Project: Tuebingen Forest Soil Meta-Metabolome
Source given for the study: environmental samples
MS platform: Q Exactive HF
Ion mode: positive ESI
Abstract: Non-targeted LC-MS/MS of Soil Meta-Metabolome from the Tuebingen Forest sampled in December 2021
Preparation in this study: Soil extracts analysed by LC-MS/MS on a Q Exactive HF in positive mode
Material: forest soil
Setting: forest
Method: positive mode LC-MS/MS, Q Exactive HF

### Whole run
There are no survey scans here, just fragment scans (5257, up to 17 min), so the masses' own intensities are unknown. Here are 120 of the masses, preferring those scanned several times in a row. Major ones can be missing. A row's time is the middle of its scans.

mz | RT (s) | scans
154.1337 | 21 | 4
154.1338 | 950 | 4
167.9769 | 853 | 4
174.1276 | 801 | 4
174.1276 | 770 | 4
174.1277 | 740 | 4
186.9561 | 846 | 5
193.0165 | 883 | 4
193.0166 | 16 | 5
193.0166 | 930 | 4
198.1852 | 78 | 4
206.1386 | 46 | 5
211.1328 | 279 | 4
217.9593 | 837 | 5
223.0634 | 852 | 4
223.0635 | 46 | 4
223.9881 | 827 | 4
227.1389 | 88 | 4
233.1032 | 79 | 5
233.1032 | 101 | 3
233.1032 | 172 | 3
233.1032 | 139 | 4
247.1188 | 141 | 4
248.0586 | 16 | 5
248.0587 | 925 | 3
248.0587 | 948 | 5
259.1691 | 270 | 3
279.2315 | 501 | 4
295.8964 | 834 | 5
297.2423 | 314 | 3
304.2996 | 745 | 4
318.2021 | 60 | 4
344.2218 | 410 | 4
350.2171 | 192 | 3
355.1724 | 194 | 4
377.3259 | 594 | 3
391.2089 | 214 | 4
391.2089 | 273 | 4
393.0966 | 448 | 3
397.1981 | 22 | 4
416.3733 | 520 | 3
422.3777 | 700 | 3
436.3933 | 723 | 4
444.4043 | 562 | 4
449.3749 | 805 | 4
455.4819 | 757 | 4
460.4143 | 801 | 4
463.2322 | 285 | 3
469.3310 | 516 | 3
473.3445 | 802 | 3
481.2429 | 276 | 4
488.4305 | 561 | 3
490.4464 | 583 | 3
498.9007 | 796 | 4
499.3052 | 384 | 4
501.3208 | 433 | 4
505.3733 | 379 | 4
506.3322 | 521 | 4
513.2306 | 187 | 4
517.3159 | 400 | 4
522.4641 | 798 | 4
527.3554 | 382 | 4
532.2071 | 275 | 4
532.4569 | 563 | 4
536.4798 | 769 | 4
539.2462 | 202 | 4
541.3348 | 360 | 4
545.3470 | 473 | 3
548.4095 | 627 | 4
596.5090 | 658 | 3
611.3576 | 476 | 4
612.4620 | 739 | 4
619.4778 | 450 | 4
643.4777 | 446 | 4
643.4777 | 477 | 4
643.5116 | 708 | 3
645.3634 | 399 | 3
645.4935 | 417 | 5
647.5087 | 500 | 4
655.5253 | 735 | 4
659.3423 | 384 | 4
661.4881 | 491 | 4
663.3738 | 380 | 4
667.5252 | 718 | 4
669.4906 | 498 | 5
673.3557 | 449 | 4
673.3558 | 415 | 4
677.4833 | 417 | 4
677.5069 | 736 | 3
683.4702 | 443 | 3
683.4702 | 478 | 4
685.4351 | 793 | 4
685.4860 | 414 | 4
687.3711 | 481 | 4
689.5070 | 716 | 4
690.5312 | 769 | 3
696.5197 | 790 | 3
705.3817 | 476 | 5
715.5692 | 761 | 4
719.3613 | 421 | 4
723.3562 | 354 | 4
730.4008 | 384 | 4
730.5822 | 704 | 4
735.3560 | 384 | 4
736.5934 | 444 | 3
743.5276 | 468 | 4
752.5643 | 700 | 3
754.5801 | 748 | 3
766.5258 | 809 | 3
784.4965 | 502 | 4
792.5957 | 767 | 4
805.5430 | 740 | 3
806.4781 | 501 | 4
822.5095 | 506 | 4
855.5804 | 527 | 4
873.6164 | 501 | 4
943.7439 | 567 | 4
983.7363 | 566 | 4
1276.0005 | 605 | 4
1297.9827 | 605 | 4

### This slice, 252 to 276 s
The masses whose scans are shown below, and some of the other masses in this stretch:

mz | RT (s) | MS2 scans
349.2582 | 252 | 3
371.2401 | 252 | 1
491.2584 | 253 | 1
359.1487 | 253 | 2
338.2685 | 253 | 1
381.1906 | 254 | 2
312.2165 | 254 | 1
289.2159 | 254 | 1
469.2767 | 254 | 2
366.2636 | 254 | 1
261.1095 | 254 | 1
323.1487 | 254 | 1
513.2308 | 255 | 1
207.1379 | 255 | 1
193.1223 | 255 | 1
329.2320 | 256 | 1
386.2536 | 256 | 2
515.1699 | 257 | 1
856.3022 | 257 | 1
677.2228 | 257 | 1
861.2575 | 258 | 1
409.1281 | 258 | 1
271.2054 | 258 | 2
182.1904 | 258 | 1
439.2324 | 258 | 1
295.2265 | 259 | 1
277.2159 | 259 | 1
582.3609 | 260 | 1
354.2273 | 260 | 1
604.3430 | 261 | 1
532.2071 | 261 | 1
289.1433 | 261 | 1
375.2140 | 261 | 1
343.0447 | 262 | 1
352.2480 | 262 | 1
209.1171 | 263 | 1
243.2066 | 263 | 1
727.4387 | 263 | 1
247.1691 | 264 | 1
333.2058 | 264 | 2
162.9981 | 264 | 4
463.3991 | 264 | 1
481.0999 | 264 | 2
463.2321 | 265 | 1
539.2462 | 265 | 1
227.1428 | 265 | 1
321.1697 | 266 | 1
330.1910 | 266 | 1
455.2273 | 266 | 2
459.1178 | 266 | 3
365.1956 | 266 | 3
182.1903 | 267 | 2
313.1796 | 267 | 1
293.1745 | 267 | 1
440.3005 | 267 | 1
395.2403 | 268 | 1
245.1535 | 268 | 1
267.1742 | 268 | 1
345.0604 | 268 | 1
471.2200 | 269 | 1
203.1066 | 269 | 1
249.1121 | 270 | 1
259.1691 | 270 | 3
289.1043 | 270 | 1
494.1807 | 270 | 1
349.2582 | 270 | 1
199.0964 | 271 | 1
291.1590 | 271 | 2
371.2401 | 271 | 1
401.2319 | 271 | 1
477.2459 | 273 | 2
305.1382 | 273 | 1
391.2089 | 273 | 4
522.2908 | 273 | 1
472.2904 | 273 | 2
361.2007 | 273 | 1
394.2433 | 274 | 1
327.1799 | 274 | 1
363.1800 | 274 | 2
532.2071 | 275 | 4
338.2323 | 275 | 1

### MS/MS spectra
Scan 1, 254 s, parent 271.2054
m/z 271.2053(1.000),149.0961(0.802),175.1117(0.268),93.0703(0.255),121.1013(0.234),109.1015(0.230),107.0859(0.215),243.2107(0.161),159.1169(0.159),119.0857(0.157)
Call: The ion is C19H27O+. (p = 1.00).
Fragment ions: 271.2053 C19H27O+ precursor; 243.2107 C18H27+ (loss of CO); 175.1117 C12H15O+ (loss of C7H12); 149.0961 C10H13O+; 119.0857 C9H11+; 109.1015 C8H13+; 107.0859 C8H11+; 93.0703 C7H9+

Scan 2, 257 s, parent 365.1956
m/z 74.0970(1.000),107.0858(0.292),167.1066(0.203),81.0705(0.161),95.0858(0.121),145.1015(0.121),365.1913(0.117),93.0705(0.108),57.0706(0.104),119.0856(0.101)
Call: Likely formula C20H28O6 ([M+H]+, ion C20H29O6+). (p = 0.88).
Fragment ions: 167.1066 C10H15O2+; 119.0856 C9H11+; 107.0858 C8H11+; 95.0858 C7H11+; 93.0705 C7H9+; 81.0705 C6H9+; 57.0706 C4H9+

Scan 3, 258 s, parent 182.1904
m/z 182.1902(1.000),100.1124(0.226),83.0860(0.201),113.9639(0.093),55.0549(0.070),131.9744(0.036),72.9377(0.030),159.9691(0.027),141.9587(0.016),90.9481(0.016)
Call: The ion is C12H24N+. (p = 1.00). Likely class: Organonitrogen compounds.
Fragment ions: 182.1902 C12H24N+ precursor; 100.1124 C6H14N+ (loss of C6H10); 83.0860 C6H11+ (loss of C6H13N); 55.0549 C4H7+

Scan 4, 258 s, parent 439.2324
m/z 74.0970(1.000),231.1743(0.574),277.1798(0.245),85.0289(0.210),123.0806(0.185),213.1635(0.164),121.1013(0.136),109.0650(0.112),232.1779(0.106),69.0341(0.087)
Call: Mass differences fit C6H10O5 to 277.1798. Low-mass fragments fit 123.0806 C8H11O+, 109.0650 C7H9O+, 85.0289 C4H5O2+.

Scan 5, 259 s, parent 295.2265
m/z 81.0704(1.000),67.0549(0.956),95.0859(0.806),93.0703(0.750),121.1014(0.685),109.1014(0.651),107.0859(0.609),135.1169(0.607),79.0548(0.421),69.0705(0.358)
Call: The ion is C18H31O3+. (p = 1.00).
Fragment ions: 109.1014 C8H13+; 107.0859 C8H11+; 95.0859 C7H11+; 93.0703 C7H9+; 81.0704 C6H9+; 79.0548 C6H7+; 69.0705 C5H9+; 67.0549 C5H7+

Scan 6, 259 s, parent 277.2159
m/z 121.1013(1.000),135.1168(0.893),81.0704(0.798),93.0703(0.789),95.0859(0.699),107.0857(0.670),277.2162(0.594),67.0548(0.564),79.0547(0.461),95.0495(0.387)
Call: The ion is C18H29O2+. (p = 1.00).
Fragment ions: 277.2162 C18H29O2+ precursor; 107.0857 C8H11+; 95.0859 C7H11+; 95.0495 C6H7O+; 93.0703 C7H9+; 81.0704 C6H9+; 79.0547 C6H7+; 67.0548 C5H7+

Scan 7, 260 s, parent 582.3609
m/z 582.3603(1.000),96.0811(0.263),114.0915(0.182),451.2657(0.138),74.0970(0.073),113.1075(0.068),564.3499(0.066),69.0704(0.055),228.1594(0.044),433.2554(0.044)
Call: Low-mass fragments fit 114.0915 C6H12NO+, 113.1075 C6H13N2+, 96.0811 C6H10N+, 69.0704 C5H9+.

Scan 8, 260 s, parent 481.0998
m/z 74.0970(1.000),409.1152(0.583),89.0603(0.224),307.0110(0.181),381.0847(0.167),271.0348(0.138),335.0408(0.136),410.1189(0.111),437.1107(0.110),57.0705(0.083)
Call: Mass differences fit CO2 to 437.1107.

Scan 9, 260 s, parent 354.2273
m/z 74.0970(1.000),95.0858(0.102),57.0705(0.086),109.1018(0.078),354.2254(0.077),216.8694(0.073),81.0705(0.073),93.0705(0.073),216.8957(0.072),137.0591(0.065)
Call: The ion is C19H32NO5+. (p = 0.97).
Fragment ions: 354.2254 C19H32NO5+ precursor; 137.0591 C8H9O2+; 109.1018 C8H13+; 95.0858 C7H11+; 93.0705 C7H9+; 81.0705 C6H9+; 57.0705 C4H9+

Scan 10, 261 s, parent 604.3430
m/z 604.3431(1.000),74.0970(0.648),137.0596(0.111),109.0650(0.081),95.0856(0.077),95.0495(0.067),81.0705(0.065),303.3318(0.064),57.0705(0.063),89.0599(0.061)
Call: Low-mass fragments fit 109.0650 C7H9O+, 95.0856 C7H11+, 95.0495 C6H7O+, 89.0599 C4H9O2+.

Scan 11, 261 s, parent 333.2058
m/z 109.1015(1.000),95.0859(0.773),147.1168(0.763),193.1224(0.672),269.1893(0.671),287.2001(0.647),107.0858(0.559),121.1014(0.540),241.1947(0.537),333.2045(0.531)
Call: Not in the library, but it fragments like 9-hydroxy-1,4a-dimethyl-7-propan-2-yl-2,3,4,9,10,10a-hexahydrophenanthrene-1-carboxylic acid (CC(C)c1ccc2c(c1)C(O)CC1C(C)(C(=O)O)CCCC21C) offset by +15.9949 = +O. (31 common, 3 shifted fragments) Likely C20H28O4, observed as [M+H]+. The link is tentative.
Fragment ions: 333.2045 C20H29O4+ precursor; 287.2001 C19H27O2+ (loss of CH2O2); 269.1893 C19H25O+ (loss of CH2O2 + H2O); 109.1015 C8H13+; 107.0858 C8H11+; 95.0859 C7H11+

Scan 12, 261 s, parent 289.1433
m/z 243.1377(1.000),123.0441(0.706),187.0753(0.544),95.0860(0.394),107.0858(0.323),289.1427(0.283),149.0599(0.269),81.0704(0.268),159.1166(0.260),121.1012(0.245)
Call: Likely formula C17H20O4 ([M+H]+, ion C17H21O4+). (p = 0.83).
Fragment ions: 289.1427 C17H21O4+ precursor; 243.1377 C16H19O2+ (loss of CH2O2); 187.0753 C12H11O2+; 149.0599 C9H9O2+; 123.0441 C7H7O2+; 107.0858 C8H11+; 95.0860 C7H11+; 81.0704 C6H9+

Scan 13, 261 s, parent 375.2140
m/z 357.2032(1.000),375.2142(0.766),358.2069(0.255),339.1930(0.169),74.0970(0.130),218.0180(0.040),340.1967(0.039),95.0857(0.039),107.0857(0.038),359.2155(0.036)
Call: Likely formula C20H32O5 ([M+Na]+, ion C20H32NaO5+). (p = 0.97).
Fragment ions: 375.2142 C20H32NaO5+ precursor; 357.2032 C20H30NaO4+ (loss of H2O)

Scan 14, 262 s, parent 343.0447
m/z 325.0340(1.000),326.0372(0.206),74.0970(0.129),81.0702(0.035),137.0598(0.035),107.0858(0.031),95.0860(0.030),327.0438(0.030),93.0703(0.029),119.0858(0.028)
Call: Best ion formula, uncertain: C17H11O8+. (p = 0.58).
Fragment ions: 325.0340 C17H9O7+ (loss of H2O)

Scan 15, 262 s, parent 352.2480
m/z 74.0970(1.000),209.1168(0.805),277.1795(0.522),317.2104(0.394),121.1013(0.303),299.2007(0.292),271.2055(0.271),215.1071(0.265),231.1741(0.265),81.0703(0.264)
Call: The ion is C20H34NO4+. (p = 0.99).
Fragment ions: 299.2007 C20H27O2+ (loss of 2 H2O + NH3); 277.1795 C17H25O3+ (loss of C3H9NO); 271.2055 C19H27O+; 231.1741 C16H23O+; 209.1168 C12H17O3+; 81.0703 C6H9+

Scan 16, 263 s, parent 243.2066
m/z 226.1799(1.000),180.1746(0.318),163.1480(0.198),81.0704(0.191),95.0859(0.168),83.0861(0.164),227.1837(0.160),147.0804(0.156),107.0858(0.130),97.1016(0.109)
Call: Likely formula C13H26N2O2 ([M+H]+, ion C13H27N2O2+). (p = 0.85). Likely class: Fatty Acyls.
Possible structures for C13H26N2O2 [M+H]+ (probability): tridecanediamide, NC(=O)CCCCCCCCCCCC(N)=O: 39%; none of these: 61%
Fragment ions: 226.1799 C13H24NO2+ (loss of NH3); 180.1746 C12H22N+ (loss of CH5NO2); 163.1480 C12H19+; 107.0858 C8H11+; 97.1016 C7H13+; 95.0859 C7H11+; 83.0861 C6H11+; 81.0704 C6H9+

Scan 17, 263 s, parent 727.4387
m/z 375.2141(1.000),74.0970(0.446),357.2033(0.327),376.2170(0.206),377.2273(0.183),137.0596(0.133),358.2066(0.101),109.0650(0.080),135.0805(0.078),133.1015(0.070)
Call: Appears at about the same time as scan 13, and together they fit one molecule, C20H32O5, as [M+Na]+ there and [2M+Na]+ here. That would make the ion C40H64NaO10+.
Fragment ions: 377.2273 C29H29+; 375.2141 C20H32NaO5+; 357.2033 C20H30NaO4+; 137.0596 C8H9O2+; 135.0805 C9H11O+; 109.0650 C7H9O+

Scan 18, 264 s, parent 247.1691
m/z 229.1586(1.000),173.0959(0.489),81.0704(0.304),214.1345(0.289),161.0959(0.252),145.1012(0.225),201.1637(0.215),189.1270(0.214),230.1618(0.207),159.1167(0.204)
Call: The ion is C16H23O2+. May be an in-source fragment. (p = 1.00).
Fragment ions: 229.1586 C16H21O+ (loss of H2O); 214.1345 C15H18O+•; 201.1637 C15H21+ (loss of CH2O2); 189.1270 C13H17O+ (loss of C3H6O); 173.0959 C12H13O+ (loss of C4H10O); 161.0959 C11H13O+ (loss of C5H10O); 81.0704 C6H9+

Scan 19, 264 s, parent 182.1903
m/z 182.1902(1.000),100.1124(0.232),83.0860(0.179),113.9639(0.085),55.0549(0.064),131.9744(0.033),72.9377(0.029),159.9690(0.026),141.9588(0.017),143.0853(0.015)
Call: The ion is C12H24N+. (p = 1.00). Likely class: Organonitrogen compounds.
Fragment ions: 182.1902 C12H24N+ precursor; 100.1124 C6H14N+ (loss of C6H10); 83.0860 C6H11+ (loss of C6H13N); 55.0549 C4H7+

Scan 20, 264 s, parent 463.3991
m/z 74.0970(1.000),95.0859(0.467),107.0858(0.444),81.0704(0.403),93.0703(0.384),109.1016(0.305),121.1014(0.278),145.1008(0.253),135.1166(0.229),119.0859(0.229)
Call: Low-mass fragments fit 119.0859 C9H11+, 109.1016 C8H13+, 107.0858 C8H11+, 95.0859 C7H11+, 93.0703 C7H9+, 81.0704 C6H9+.

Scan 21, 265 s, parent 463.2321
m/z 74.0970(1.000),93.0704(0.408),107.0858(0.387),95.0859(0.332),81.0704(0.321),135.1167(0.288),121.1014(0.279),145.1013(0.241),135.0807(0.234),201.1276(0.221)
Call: The ion is C25H35O8+. (p = 0.95).
Fragment ions: 201.1276 C14H17O+; 135.0807 C9H11O+; 107.0858 C8H11+; 95.0859 C7H11+; 93.0704 C7H9+; 81.0704 C6H9+

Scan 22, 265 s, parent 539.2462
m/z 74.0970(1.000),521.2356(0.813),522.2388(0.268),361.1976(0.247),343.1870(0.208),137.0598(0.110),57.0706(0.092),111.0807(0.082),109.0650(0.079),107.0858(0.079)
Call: Mass differences fit H2O to 521.2356. Low-mass fragments fit 137.0598 C8H9O2+, 111.0807 C7H11O+, 109.0650 C7H9O+, 107.0858 C8H11+.

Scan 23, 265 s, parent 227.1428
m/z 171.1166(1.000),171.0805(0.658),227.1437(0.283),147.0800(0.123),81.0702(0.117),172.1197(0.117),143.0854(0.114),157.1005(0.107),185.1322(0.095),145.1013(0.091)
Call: Best ion formula, uncertain: C16H19O+. (p = 0.81).
Fragment ions: 227.1437 C16H19O+ precursor; 185.1322 C14H17+ (loss of C2H2O); 171.1166 C13H15+ (loss of C3H4O); 171.0805 C12H11O+ (loss of C4H8); 157.1005 C12H13+ (loss of C4H6O); 147.0800 C10H11O+ (loss of C6H8); 143.0854 C11H11+ (loss of C5H8O); 81.0702 C6H9+

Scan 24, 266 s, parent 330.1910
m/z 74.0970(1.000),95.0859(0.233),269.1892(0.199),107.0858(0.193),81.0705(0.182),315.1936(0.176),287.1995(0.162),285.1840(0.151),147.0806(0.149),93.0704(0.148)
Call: Best ion formula, uncertain: C16H28NO6+. (p = 0.60).
Fragment ions: 147.0806 C10H11O+; 107.0858 C8H11+; 95.0859 C7H11+; 93.0704 C7H9+; 81.0705 C6H9+; 74.0970 C4H12N+

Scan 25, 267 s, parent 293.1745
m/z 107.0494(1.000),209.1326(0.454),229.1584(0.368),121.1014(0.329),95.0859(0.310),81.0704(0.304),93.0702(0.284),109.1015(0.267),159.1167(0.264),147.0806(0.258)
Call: Likely formula C17H24O4 ([M+H]+, ion C17H25O4+). (p = 0.92).
Possible structures for C17H24O4 [M+H]+ (probability): CC1(C(=O)O)CCCC2(C)C1CCC1=CC(=O)CCC12O: 33%; Aquilarabietic acid K, CC1(C(=O)O)CCCC2(C)C3CCC(=O)CC3C(=O)CC12: 3%; none of these: 64%
Fragment ions: 229.1584 C16H21O+ (loss of CH2O2 + H2O); 209.1326 C16H17+; 147.0806 C10H11O+; 109.1015 C8H13+; 107.0494 C7H7O+; 95.0859 C7H11+; 93.0702 C7H9+; 81.0704 C6H9+

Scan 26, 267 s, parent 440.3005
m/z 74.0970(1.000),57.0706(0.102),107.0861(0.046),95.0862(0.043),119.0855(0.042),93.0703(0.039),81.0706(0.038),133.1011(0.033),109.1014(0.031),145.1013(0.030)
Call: The ion is C24H42NO6+. (p = 0.99).
Fragment ions: 119.0855 C9H11+; 107.0861 C8H11+; 95.0862 C7H11+; 57.0706 C4H9+

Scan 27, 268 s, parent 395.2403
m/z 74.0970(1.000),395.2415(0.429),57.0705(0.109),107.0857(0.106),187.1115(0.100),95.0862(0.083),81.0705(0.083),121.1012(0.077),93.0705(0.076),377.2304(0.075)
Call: Best ion formula, uncertain: C20H36NaO6+. This ion alone may not settle the call. Some main peaks are unassigned, so the spectrum may be mixed.

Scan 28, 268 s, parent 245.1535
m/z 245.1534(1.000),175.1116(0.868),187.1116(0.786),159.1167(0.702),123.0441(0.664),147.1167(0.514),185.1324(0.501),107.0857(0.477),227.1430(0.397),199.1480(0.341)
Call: The ion is C16H21O2+. (p = 1.00).
Fragment ions: 245.1534 C16H21O2+ precursor; 227.1430 C16H19O+ (loss of H2O); 199.1480 C15H19+ (loss of CH2O2); 187.1116 C13H15O+ (loss of C3H6O); 185.1324 C14H17+ (loss of C2H4O2); 175.1116 C12H15O+ (loss of C4H6O); 123.0441 C7H7O2+; 107.0857 C8H11+

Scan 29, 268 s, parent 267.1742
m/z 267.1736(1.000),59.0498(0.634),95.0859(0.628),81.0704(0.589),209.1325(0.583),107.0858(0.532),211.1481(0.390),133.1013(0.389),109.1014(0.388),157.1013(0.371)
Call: Best ion formula, uncertain: C19H23O+. (p = 0.87).
Fragment ions: 267.1736 C19H23O+ precursor; 211.1481 C16H19+ (loss of C3H4O); 209.1325 C16H17+ (loss of C3H6O); 157.1013 C12H13+; 109.1014 C8H13+; 107.0858 C8H11+; 95.0859 C7H11+; 81.0704 C6H9+; 59.0498 C3H7O+

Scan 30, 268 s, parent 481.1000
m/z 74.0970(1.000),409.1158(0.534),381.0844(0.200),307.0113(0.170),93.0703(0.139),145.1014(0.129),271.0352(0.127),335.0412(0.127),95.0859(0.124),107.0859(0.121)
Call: Low-mass fragments fit 107.0859 C8H11+, 95.0859 C7H11+, 93.0703 C7H9+.

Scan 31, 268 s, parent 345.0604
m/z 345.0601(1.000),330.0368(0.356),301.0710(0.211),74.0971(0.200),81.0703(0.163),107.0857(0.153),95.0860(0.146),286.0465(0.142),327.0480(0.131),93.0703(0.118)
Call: Mass differences fit CO2 to 301.0710. Low-mass fragments fit 107.0857 C8H11+, 95.0860 C7H11+, 93.0703 C7H9+, 81.0703 C6H9+.

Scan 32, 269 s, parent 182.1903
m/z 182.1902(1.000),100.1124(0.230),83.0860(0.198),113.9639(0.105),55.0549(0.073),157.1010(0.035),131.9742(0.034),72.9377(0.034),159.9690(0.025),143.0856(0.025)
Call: The ion is C12H24N+. (p = 0.99).
Fragment ions: 182.1902 C12H24N+ precursor; 100.1124 C6H14N+ (loss of C6H10); 83.0860 C6H11+ (loss of C6H13N); 55.0549 C4H7+

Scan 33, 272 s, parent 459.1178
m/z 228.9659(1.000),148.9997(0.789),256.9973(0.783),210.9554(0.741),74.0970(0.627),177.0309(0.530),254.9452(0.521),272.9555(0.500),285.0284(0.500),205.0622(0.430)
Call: No annotation.

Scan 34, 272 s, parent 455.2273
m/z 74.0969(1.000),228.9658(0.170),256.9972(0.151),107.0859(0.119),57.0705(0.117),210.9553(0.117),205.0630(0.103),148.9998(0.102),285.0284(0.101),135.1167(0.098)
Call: Low-mass fragments fit 107.0859 C8H11+, 74.0969 C4H12N+.

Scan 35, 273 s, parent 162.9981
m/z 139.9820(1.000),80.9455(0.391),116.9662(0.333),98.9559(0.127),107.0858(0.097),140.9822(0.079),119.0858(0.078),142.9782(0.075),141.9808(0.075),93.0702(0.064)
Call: Likely inorganic or metal-containing ion. (p = 0.80)

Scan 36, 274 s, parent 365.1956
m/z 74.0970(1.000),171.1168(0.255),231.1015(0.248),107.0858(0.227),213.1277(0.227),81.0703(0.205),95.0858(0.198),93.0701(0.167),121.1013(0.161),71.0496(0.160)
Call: Likely formula C20H28O6 ([M+H]+, ion C20H29O6+). (p = 0.74).
Fragment ions: 231.1015 C14H15O3+; 213.1277 C15H17O+; 171.1168 C13H15+; 107.0858 C8H11+; 95.0858 C7H11+; 93.0701 C7H9+; 81.0703 C6H9+; 71.0496 C4H7O+

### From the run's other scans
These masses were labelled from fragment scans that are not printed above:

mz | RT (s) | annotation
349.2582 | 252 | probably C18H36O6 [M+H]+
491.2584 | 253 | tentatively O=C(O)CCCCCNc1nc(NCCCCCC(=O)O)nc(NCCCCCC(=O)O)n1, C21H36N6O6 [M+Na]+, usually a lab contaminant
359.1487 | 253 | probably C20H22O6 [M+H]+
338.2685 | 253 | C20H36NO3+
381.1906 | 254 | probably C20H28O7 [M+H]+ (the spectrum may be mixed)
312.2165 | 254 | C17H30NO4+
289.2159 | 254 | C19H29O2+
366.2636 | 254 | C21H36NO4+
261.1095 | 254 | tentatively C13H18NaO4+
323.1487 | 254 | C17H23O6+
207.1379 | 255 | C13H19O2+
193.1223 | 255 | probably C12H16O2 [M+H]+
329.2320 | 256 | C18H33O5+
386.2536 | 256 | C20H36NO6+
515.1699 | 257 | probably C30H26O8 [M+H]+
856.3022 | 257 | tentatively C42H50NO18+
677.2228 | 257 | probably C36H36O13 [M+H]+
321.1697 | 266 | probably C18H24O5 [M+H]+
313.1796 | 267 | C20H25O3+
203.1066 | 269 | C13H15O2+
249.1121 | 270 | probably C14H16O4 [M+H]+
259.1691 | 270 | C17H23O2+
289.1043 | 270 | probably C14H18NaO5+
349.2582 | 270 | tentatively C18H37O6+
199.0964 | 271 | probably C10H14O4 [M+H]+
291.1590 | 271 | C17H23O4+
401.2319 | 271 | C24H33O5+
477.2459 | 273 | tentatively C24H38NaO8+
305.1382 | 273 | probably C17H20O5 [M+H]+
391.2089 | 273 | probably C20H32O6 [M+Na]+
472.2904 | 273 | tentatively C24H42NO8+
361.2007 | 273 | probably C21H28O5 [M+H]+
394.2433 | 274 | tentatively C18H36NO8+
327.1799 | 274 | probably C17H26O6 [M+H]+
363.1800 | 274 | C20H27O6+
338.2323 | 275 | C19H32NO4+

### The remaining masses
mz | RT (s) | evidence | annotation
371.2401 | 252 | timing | probably [M+Na]+ of the molecule that gives 349.2582 (C18H36O6)
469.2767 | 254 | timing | probably [M+H]+ of the molecule that gives 491.2584 (C21H36N6O6), usually a lab contaminant
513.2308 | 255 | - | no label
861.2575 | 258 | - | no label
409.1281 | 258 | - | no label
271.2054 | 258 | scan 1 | C19H27O+
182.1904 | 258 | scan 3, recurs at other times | C12H24N+ (perhaps background, or a peak's tail)
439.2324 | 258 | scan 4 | no label
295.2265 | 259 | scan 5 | C18H31O3+
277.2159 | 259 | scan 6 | C18H29O2+
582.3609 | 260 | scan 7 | no label
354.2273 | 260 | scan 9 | C19H32NO5+
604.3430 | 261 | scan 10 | no label
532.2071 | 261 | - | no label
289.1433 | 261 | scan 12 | probably C17H20O4 [M+H]+
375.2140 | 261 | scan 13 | probably C20H32O5 [M+Na]+
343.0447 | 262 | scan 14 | tentatively C17H11O8+
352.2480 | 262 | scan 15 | C20H34NO4+
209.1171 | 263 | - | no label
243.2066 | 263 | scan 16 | probably C13H26N2O2 [M+H]+
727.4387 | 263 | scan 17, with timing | probably [2M+Na]+ of the molecule that gives 375.2140 (C20H32O5)
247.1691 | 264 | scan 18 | C16H23O2+
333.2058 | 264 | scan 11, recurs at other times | probably C20H28O4 [M+H]+ (perhaps background, or a peak's tail)
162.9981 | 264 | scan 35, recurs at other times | probably an inorganic or metal-containing ion (perhaps background, or a peak's tail)
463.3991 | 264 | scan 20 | no label
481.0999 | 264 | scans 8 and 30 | no label
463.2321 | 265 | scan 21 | C25H35O8+
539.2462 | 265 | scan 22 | no label
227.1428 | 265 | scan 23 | tentatively C16H19O+
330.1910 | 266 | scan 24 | tentatively C16H28NO6+
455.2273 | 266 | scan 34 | no label
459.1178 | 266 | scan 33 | no label
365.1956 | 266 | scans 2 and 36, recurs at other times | probably C20H28O6 [M+H]+ (perhaps background, or a peak's tail)
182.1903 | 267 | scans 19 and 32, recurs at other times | C12H24N+ (perhaps background, or a peak's tail)
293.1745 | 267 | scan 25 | probably C17H24O4 [M+H]+
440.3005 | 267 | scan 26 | C24H42NO6+
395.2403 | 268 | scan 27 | tentatively C20H36NaO6+ (the spectrum may be mixed)
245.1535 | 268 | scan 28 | C16H21O2+
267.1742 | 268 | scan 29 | tentatively C19H23O+
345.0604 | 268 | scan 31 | no label
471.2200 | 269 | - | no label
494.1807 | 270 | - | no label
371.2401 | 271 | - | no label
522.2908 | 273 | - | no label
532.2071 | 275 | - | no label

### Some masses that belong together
- At 252 s, 2 masses probably come from one molecule, C18H36O6: 349.2582 [M+H]+ and 371.2401 [M+Na]+.
- At 253 s, 2 masses probably come from one molecule, tentatively O=C(O)CCCCCNc1nc(NCCCCCC(=O)O)nc(NCCCCCC(=O)O)n1 (C21H36N6O6), usually a lab contaminant: 491.2584 [M+Na]+ and 469.2767 [M+H]+.
- At 261 s, 2 masses probably come from one molecule, C20H32O5: 375.2140 [M+Na]+ and 727.4387 [2M+Na]+.